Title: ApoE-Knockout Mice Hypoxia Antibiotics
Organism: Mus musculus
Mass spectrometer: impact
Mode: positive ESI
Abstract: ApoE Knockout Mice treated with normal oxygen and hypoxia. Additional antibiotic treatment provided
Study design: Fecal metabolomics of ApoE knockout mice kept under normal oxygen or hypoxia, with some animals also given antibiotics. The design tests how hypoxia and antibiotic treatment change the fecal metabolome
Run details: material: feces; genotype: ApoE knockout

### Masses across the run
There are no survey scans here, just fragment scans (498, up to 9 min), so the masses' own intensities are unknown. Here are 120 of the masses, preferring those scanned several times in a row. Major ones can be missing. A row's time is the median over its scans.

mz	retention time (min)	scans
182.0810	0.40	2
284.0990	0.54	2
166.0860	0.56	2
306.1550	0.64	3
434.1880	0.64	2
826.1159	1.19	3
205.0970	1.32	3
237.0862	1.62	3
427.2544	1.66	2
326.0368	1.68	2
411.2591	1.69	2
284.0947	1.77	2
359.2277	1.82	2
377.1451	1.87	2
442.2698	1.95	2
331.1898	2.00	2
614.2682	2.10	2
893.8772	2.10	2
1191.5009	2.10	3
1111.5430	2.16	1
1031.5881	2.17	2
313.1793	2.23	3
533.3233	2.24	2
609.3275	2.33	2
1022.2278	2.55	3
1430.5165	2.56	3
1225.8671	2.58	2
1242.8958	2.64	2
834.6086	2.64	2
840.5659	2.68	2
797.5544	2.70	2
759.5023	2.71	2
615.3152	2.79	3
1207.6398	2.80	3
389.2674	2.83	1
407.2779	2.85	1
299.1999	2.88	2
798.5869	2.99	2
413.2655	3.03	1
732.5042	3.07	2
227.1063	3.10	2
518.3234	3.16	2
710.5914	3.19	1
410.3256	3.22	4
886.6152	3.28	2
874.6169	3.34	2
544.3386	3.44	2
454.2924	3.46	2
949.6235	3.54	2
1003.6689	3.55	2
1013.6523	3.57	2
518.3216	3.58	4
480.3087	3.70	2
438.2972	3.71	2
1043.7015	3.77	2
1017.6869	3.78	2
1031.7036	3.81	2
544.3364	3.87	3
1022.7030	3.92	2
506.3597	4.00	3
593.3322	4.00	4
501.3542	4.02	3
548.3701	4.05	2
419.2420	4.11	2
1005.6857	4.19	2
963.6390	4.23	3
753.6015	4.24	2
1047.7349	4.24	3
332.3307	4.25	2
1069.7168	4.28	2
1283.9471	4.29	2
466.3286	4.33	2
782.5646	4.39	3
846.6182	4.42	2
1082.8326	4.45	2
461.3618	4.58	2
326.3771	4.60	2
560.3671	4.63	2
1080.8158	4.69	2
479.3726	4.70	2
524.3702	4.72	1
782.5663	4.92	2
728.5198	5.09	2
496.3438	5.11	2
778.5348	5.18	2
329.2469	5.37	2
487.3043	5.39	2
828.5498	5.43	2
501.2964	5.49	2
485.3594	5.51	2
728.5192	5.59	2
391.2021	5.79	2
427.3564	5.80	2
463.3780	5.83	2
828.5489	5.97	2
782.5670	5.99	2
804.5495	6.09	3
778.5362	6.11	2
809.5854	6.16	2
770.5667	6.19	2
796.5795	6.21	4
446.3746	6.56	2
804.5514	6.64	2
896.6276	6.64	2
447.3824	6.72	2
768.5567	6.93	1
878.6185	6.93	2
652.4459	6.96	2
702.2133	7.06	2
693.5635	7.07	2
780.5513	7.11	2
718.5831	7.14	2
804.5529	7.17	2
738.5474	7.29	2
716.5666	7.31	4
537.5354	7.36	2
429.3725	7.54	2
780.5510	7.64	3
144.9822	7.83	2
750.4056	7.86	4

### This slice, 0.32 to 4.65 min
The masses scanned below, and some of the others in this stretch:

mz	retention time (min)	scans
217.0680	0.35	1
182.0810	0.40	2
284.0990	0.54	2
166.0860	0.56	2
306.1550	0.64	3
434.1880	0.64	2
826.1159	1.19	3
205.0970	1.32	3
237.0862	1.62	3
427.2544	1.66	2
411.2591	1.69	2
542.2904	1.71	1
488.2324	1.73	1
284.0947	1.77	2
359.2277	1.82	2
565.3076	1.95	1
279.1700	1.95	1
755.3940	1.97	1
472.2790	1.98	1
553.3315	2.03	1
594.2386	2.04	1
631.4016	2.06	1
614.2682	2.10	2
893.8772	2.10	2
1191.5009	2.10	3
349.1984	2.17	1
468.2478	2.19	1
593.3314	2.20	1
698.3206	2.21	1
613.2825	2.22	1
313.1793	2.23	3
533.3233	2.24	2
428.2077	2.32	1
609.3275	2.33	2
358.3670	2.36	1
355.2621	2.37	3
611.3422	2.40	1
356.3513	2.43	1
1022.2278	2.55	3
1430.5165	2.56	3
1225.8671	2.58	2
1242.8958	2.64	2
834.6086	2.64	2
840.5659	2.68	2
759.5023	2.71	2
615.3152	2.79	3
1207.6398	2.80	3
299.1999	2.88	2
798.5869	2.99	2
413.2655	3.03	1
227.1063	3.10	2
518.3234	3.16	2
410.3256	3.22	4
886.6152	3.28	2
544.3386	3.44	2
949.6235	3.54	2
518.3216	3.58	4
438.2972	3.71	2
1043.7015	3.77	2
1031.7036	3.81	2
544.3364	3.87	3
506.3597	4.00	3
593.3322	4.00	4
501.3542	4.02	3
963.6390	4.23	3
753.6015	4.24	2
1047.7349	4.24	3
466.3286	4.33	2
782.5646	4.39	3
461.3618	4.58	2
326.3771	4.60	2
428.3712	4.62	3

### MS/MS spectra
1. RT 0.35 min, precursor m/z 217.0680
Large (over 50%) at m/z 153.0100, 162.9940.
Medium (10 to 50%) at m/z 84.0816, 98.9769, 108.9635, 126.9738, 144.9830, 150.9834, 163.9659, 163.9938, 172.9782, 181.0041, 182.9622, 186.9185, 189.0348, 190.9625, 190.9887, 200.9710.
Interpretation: Precursor loses C2H4 to 189.0348.

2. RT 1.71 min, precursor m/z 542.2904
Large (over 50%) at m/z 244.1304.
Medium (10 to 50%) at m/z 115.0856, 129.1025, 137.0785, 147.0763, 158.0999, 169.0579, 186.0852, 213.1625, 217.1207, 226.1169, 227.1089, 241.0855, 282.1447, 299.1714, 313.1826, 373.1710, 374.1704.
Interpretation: Small ions: 115.0856 C5H11N2O+.

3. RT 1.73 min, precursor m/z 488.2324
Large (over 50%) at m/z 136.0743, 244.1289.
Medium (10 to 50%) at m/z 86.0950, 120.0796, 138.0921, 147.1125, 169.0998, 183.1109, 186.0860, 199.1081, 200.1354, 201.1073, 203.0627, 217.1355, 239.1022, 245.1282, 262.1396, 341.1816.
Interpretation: Small ions: 169.0998 C13H13+, 120.0796 C8H10N+.

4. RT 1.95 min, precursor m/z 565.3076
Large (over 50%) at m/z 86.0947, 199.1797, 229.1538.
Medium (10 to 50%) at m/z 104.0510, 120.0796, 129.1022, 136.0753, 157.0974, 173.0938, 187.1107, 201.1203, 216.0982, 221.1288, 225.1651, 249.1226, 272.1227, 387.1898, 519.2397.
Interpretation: Small ions: 136.0753 C8H10NO+, 129.1022 C6H13N2O+, 120.0796 C8H10N+.

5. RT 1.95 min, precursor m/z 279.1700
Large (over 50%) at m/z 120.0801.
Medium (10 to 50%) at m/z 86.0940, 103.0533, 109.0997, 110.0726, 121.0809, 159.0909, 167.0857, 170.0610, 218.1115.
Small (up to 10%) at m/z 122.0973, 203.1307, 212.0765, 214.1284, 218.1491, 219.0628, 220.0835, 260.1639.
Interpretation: Tentatively Phenylalanylisoleucine, CCC(C)C(NC(=O)C(N)Cc1ccccc1)C(=O)O or a related isomer (C15H22N2O3, [M+H]+). Estimated probability 0.59. Class: Carboxylic acids and derivatives.
Peak assignments:
- 103.0533 C8H7+ (C7H16N2O3 lost)
- 109.0997 C8H13+ (C7H10N2O3 lost)
- 120.0801 C8H10N+ (C7H13NO3 lost)
- 159.0909 C10H11N2+ (C5H12O3 lost)

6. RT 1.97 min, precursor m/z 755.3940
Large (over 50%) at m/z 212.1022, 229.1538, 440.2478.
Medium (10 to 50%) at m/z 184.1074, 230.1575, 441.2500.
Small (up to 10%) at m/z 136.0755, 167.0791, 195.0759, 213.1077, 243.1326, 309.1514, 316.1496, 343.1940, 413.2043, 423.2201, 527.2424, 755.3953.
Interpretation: Ion C33H55N8O12+, likely [M+H]+ of C33H54N8O12; structure open. Estimated probability 0.93.
Peak assignments:
- 136.0755 C8H10NO+
- 184.1074 C8H14N3O2+
- 195.0759 C9H11N2O3+
- 212.1022 C9H14N3O3+
- 229.1538 C11H21N2O3+
- 243.1326 C11H19N2O4+
- 527.2424 C22H35N6O9+
- 755.3953 C33H55N8O12+ (precursor)

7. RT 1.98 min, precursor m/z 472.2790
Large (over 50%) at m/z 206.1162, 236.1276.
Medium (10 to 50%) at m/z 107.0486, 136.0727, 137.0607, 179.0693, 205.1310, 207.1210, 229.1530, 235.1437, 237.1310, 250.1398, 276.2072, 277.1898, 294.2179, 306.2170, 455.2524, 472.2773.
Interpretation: Ion formula probably C26H38N3O5+. Estimated probability 0.64.
Peak assignments:
- 107.0486 C7H7O+
- 179.0693 C10H11O3+
- 206.1162 C12H16NO2+
- 229.1530 C11H21N2O3+
- 235.1437 C13H19N2O2+
- 236.1276 C13H18NO3+
- 276.2072 C18H28O2+•
- 277.1898 C16H25N2O2+ (C10H13NO3 lost)
- 294.2179 C18H30O3+•
- 306.2170 C17H28N3O2+ (C9H10O3 lost)
- 455.2524 C26H35N2O5+ (NH3 lost)
- 472.2773 C26H38N3O5+ (precursor)
Ranked candidates for C26H37N3O5 [M+H]+:
- COc1cc(CCC(=O)NCCCN(CCCCN)C(=O)CCc2ccc(O)cc2)ccc1O (in silico), p=0.07
- COc1cc(CCC(=O)NCCCCNCCCNC(=O)CCc2ccc(O)cc2)ccc1O (in silico), p=0.03
- not listed, p=0.90

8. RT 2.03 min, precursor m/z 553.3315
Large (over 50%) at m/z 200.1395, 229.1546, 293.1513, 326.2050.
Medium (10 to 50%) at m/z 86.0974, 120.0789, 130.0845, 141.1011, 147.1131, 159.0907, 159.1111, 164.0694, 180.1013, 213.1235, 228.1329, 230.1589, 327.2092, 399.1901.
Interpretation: Ion C26H45N6O7+, likely [M+H]+ of C26H44N6O7; structure open. Estimated probability 0.85. Class: Polypeptides. A better scan would help confirm this.
Peak assignments:
- 141.1011 C7H13N2O+
- 159.0907 C10H11N2+
- 159.1111 C7H15N2O2+
- 164.0694 C9H10NO2+
- 180.1013 C10H14NO2+
- 228.1329 C10H18N3O3+
- 293.1513 C20H21O2+
- 326.2050 C16H28N3O4+
Ranked candidates for C26H44N6O7 [M+H]+:
- CCC(C)C(NC(=O)C(N)CC(N)=O)C(=O)N1CCCC1C(=O)N1CCCC1C(=O)NC(CC(C)C)C(=O)O, p=0.29
- CCC(C)C(NC(=O)C1CCCN1C(=O)C1CCCN1C(=O)C(NC(=O)C(N)CC(N)=O)C(C)CC)C(=O)O (in silico), p=0.06
- not listed, p=0.65

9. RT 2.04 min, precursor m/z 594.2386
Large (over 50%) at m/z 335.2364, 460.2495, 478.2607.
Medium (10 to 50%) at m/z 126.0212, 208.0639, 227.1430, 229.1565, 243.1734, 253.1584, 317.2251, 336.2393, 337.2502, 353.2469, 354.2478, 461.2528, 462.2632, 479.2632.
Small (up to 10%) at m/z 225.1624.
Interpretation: Ion C26H44NO10S2+, likely [M+H]+ of C26H43NO10S2; structure open. Estimated probability 0.86. Class: Steroids and steroid derivatives.
Peak assignments:
- 126.0212 C2H8NO3S+
- 225.1624 C17H21+
- 229.1565 C16H21O+
- 243.1734 C17H23O+
- 253.1584 C18H21O+
- 317.2251 C24H29+
- 335.2364 C24H31O+
- 337.2502 C24H33O+
- 353.2469 C24H33O2+
- 460.2495 C22H38NO9+ (C4H6OS2 lost)
Ranked candidates for C26H43NO10S2 [M+H]+:
- CC(CCC(=O)NCCS(=O)(=O)O)C1CCC2C3C(=O)CC4CC(OS(=O)(=O)O)CCC4(C)C3CC(O)C12C (in silico), p=0.04
- CC(CCC(=O)NCCS(=O)(=O)O)C1CCC2C3C(OS(=O)(=O)O)CC4CC(=O)CCC4(C)C3CC(O)C12C (in silico), p=0.03
- CC(CCC(=O)NCCS(=O)(=O)O)C1CCC2C3C(O)CC4CC(=O)CCC4(C)C3CC(OS(=O)(=O)O)C12C (in silico), p=0.03
- not listed, p=0.90

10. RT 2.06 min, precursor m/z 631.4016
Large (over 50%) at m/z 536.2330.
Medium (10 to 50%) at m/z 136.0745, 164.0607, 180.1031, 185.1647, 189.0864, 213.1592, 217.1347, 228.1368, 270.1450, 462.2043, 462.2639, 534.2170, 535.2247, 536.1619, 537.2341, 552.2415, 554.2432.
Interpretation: Ion formula probably C29H55N6O9+. A better scan would help confirm this.

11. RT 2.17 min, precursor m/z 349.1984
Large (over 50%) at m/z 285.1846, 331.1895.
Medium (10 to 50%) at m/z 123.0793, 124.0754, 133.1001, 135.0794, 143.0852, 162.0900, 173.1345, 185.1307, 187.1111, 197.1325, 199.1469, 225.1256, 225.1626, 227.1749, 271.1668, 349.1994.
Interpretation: Composition C20H29O5+; not identified further. A better scan would help confirm this.

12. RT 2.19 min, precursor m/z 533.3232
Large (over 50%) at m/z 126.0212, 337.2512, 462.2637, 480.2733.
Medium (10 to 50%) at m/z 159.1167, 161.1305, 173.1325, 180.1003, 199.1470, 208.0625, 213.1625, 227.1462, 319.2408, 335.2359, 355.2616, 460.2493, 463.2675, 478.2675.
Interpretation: Ion C26H49N2O7S+, likely [M+NH4]+ of C26H45NO7S; structure open. Estimated probability 0.96. Class: Steroids and steroid derivatives.
Peak assignments:
- 126.0212 C2H8NO3S+
- 159.1167 C12H15+
- 173.1325 C13H17+
- 180.1003 C10H14NO2+
- 199.1470 C15H19+
- 208.0625 C7H14NO4S+
- 213.1625 C16H21+
- 227.1462 C13H23OS+
- 355.2616 C24H35O2+
- 462.2637 C26H40NO4S+
- 480.2733 C26H42NO5S+ (2 H2O + NH3 lost)
Ranked candidates for C26H45NO7S [M+NH4]+:
- taurohyocholic acid, CC(CCC(=O)NCCS(=O)(=O)O)C1CCC2C3C(O)C(O)C4CC(O)CCC4(C)C3CCC12C, p=0.25
- CC(CCC(=O)NCCS(=O)(=O)O)C1CCC2C3(O)CCC4CC(O)CCC4(C)C3CC(O)C12C, p=0.13
- Taurocholic acid, CC(CCC(=O)NCCS(=O)(=O)O)C1CCC2C3C(O)CC4CC(O)CCC4(C)C3CC(O)C12C, p=0.07
- CC(CCC(=O)NCCS(=O)(=O)O)C1CCC2C3C(O)CC4CC(O)CCC4(C)C3(O)CCC12C, p=0.05
- CC(CCC(=O)NCCS(=O)(=O)O)C1CCC2(O)C3C(O)CC4CC(O)CCC4(C)C3CCC12C, p=0.04
- not listed, p=0.46

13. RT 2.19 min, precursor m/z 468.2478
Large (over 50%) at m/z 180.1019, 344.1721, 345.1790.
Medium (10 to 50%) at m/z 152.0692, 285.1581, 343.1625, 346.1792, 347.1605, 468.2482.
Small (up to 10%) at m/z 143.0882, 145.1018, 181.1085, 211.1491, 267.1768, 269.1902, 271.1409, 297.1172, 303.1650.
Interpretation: No confident match or formula.

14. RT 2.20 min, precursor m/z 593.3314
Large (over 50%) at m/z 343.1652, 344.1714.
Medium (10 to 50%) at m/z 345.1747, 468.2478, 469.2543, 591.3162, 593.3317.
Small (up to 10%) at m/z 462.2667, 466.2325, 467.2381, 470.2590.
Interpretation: Ion C33H45N4O6+, likely [M+H]+ of C33H44N4O6; structure open. Estimated probability 0.88. Class: Tetrapyrroles and derivatives.
Peak assignments:
- 343.1652 C22H21N3O+•
- 344.1714 C19H24N2O4+•
- 468.2478 C26H34N3O5+ (C7H11NO lost)
- 593.3317 C33H45N4O6+ (precursor)
Ranked candidates for C33H44N4O6 [M+H]+:
- CCC1=C(C)C(=O)NC1CC1=NC(=Cc2[nH]c(CC3NC(=O)C(CC)C3C)c(C)c2CCC(=O)O)C(CCC(=O)O)=C1C (in silico), p=0.12
- CCC=C(C)C(Cc1[nH]c(C=C2N=C(CC3NC(=O)C(C)=C3CC)C(C)=C2CCC(=O)O)c(CCC(=O)O)c1C)NC=O, p=0.04
- not listed, p=0.84

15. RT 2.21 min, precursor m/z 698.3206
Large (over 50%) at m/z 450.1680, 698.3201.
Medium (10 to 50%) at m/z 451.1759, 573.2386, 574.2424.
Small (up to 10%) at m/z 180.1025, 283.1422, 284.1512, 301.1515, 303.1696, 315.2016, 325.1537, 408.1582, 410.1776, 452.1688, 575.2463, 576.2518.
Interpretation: Ion C35H48N5O8S+, likely [M+H]+ of C35H47N5O8S; structure open. Estimated probability 0.73.
Peak assignments:
- 303.1696 C17H23N2O3+
- 450.1680 C21H28N3O6S+
- 452.1688 C25H26NO7+
- 573.2386 C33H37N2O5S+
- 698.3201 C35H48N5O8S+ (precursor)
Ranked candidates for C35H47N5O8S [M+H]+:
- C=CC1=C(C)C(Cc2[nH]c(Cc3[nH]c(CC4NC(=O)C(CC)=C4C)c(C)c3CCC(=O)O)c(CCC(=O)NCCS(=O)(=O)O)c2C)NC1=O (in silico), p=0.15
- not listed, p=0.85

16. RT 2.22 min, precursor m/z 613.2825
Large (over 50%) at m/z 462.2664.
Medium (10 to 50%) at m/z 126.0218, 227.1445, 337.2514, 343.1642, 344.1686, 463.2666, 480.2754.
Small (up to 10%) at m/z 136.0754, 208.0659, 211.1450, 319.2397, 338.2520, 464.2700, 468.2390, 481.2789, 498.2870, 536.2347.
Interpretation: Tentatively 3-Sulfocholyltaurine, CC(CCC(=O)NCCS(=O)(=O)O)C1CCC2C3C(O)CC4CC(OS(=O)(=O)O)CCC4(C)C3CC(O)C12C or a related isomer (C26H45NO10S2, [M+NH4]+). Estimated probability 0.52.
Peak assignments:
- 126.0218 C2H8NO3S+
- 136.0754 C8H10NO+
- 227.1445 C13H23OS+
- 468.2390 C24H38NO6S+
- 480.2754 C22H42NO10+ (C4H7NS2 lost)
- 481.2789 C23H45O8S+ (C3H4N2O2S lost)
- 498.2870 C23H48NO6S2+ (C3HNO4 lost)
Ranked candidates for C26H45NO10S2 [M+NH4]+:
- 3-Sulfocholyltaurine, CC(CCC(=O)NCCS(=O)(=O)O)C1CCC2C3C(O)CC4CC(OS(=O)(=O)O)CCC4(C)C3CC(O)C12C, p=0.27
- CC(CCC(=O)NCCS(=O)(=O)O)C1CCC2C3C(OS(=O)(=O)O)CC4CC(O)CCC4(C)C3CC(O)C12C, p=0.14
- CC(CCC(=O)NCCS(=O)(=O)O)C1CCC2C3C(O)CC4CC(O)CCC4(C)C3CC(OS(=O)(=O)O)C12C (in silico), p=0.03
- not listed, p=0.56

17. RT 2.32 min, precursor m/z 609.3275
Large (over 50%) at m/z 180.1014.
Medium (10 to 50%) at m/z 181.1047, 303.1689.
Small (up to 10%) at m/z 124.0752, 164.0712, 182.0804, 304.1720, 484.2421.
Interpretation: Ion C33H45N4O7+, likely [M+H]+ of C33H44N4O7; structure open. Estimated probability 0.87. Class: Tetrapyrroles and derivatives.
Peak assignments:
- 124.0752 C7H10NO+
- 180.1014 C10H14NO2+
- 182.0804 C9H12NO3+
- 303.1689 C17H23N2O3+

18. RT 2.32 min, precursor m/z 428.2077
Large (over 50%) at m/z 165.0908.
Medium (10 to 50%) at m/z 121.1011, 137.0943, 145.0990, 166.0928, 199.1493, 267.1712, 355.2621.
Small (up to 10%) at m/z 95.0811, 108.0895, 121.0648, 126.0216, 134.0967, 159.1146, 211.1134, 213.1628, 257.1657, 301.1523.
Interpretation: Ion formula probably C21H34NO6S+. A better scan would help confirm this. Estimated probability 0.84.
Peak assignments:
- 121.0648 C8H9O+
- 121.1011 C9H13+
- 126.0216 C2H8NO3S+
- 165.0908 C10H13O2+
- 211.1134 C12H19OS+
- 213.1628 C16H21+

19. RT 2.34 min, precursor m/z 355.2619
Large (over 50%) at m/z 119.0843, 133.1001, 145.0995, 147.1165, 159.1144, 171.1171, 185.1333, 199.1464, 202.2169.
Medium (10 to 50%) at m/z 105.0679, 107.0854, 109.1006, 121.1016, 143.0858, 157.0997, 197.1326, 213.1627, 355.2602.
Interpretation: Composition C24H35O2+; not identified further. Possibly formed in the source.

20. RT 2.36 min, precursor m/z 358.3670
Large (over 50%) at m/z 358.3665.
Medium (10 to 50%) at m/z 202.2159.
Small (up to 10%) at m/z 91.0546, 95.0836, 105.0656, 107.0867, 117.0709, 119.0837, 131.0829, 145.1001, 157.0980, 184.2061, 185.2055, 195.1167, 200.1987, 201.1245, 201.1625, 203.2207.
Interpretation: Ion formula probably C22H48NO2+.

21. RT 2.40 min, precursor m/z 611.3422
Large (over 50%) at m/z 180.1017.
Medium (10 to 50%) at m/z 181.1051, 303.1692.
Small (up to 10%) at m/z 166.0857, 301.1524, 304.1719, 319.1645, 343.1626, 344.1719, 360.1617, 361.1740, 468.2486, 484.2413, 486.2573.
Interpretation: Ion formula probably C33H47N4O7+. Estimated probability 0.62.
Peak assignments:
- 180.1017 C10H14NO2+
- 301.1524 C17H21N2O3+
- 303.1692 C17H23N2O3+
- 319.1645 C17H23N2O4+
- 343.1626 C19H23N2O4+
- 361.1740 C19H25N2O5+
Ranked candidates for C33H46N4O7 [M+H]+:
- CCC1C(C=C2NC(Cc3[nH]c(CC4NC(=O)C(C(C)O)=C4C)c(C)c3CCC(=O)O)=C(CCC(=O)O)C2C)NC(=O)C1C, p=0.06
- CC=C1C(O)NC(Cc2[nH]c(C=c3[nH]c(=C(O)C4NC(=O)C(C)C4CC)c(C)c3CCC(=O)O)c(CCC(=O)O)c2C)C1C, p=0.05
- CCC1=C(C)C(Cc2[nH]c(Cc3[nH]c(CC4NC(O)C(C)C4CC)c(C)c3CCC(=O)O)c(CCC(=O)O)c2CO)=NC1=O, p=0.03
- not listed, p=0.86

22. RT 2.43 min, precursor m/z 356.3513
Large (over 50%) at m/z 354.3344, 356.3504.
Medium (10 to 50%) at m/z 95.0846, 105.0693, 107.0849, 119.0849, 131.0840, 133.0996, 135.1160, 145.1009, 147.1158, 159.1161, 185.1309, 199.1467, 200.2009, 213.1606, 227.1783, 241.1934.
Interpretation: Ion formula probably C22H46NO2+.

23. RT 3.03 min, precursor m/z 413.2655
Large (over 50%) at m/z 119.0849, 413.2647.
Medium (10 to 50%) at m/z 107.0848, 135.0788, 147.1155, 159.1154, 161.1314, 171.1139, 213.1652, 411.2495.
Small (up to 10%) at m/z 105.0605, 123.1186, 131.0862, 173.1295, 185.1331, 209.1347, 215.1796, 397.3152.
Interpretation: Ion C24H38NaO4+, likely [M+Na]+ of C24H38O4; structure open. Estimated probability 0.90. Class: Steroids and steroid derivatives.
Peak assignments:
- 107.0848 C8H11+
- 119.0849 C9H11+
- 135.0788 C9H11O+
- 147.1155 C11H15+
- 159.1154 C12H15+
- 161.1314 C12H17+
- 413.2647 C24H38NaO4+ (precursor)
Ranked candidates for C24H38O4 [M+Na]+:
- Apocholic acid, CC(CCC(=O)O)C1CCC2=C3CCC4CC(O)CCC4(C)C3CC(O)C21C, p=0.47
- not listed, p=0.53

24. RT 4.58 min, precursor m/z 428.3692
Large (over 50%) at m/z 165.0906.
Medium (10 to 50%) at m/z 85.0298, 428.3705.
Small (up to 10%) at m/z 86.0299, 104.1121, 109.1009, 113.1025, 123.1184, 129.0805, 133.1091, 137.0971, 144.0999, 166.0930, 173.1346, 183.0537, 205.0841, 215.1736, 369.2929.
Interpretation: Small ions: 165.0906 C10H13O2+, 109.1009 C8H13+.

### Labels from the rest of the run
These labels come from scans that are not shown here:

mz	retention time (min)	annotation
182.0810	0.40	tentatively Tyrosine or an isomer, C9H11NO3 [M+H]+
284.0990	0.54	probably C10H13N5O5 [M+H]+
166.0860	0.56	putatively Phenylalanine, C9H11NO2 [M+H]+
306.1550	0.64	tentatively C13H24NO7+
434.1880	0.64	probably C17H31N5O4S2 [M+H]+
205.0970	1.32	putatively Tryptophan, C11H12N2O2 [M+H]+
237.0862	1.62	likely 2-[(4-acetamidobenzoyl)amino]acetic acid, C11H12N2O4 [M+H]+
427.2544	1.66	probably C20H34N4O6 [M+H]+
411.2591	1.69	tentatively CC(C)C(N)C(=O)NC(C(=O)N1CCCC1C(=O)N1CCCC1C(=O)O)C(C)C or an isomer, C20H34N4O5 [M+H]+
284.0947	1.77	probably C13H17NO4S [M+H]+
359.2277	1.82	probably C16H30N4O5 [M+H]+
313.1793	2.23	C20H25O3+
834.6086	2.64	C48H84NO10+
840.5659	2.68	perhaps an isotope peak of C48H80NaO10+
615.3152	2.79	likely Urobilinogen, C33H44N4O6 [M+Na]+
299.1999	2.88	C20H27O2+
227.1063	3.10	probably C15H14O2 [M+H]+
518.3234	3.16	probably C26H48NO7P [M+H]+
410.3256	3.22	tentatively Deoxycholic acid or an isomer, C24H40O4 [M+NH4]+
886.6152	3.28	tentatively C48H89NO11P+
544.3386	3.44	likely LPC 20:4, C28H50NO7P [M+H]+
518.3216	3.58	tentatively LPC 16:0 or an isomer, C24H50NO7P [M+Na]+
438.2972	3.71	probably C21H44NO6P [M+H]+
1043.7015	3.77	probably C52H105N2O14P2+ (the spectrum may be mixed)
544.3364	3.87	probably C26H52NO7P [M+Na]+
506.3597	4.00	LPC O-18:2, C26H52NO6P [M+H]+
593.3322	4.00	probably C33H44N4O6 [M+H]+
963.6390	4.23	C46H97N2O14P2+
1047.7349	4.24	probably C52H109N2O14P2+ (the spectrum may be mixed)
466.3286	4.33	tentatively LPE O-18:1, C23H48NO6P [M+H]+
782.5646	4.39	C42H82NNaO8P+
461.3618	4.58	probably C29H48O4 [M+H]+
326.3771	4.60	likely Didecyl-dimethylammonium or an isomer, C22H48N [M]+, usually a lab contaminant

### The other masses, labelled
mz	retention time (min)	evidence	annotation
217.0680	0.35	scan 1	unknown
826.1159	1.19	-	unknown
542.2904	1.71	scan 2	unknown
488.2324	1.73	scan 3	unknown
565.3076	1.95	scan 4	unknown
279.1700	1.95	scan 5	tentatively Phenylalanylisoleucine or an isomer, C15H22N2O3 [M+H]+
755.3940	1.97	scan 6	probably C33H54N8O12 [M+H]+
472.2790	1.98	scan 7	tentatively C26H38N3O5+
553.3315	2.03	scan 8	probably C26H44N6O7 [M+H]+
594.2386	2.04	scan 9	probably C26H43NO10S2 [M+H]+
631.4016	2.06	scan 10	tentatively C29H55N6O9+
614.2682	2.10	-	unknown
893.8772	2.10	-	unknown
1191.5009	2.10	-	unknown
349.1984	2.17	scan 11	probably C20H29O5+
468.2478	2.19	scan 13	unknown
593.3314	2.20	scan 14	probably C33H44N4O6 [M+H]+
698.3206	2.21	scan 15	probably C35H47N5O8S [M+H]+
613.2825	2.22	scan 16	tentatively 3-Sulfocholyltaurine or an isomer, C26H45NO10S2 [M+NH4]+
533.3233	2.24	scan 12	probably C26H45NO7S [M+NH4]+
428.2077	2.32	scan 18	tentatively C21H34NO6S+
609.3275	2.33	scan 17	probably C33H44N4O7 [M+H]+
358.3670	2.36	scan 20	tentatively C22H48NO2+
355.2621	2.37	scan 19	probably C24H35O2+
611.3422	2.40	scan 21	tentatively C33H47N4O7+
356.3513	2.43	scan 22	tentatively C22H46NO2+
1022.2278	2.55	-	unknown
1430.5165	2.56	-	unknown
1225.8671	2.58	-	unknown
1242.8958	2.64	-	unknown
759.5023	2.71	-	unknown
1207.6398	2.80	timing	probably [2M+Na]+ of the molecule that gives 615.3152 (likely Urobilinogen)
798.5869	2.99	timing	probably [2M+NH4]+ of the molecule that gives 413.2655 (C24H38O4)
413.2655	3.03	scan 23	probably C24H38O4 [M+Na]+
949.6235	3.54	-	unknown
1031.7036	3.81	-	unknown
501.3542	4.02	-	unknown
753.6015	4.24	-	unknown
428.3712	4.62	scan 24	unknown

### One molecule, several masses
- At 2.79 min, 2 masses probably come from one molecule, likely Urobilinogen (C33H44N4O6): 615.3152 [M+Na]+ and 1207.6398 [2M+Na]+.
- At 3.03 min, 2 masses probably come from one molecule, C24H38O4: 413.2655 [M+Na]+ and 798.5869 [2M+NH4]+.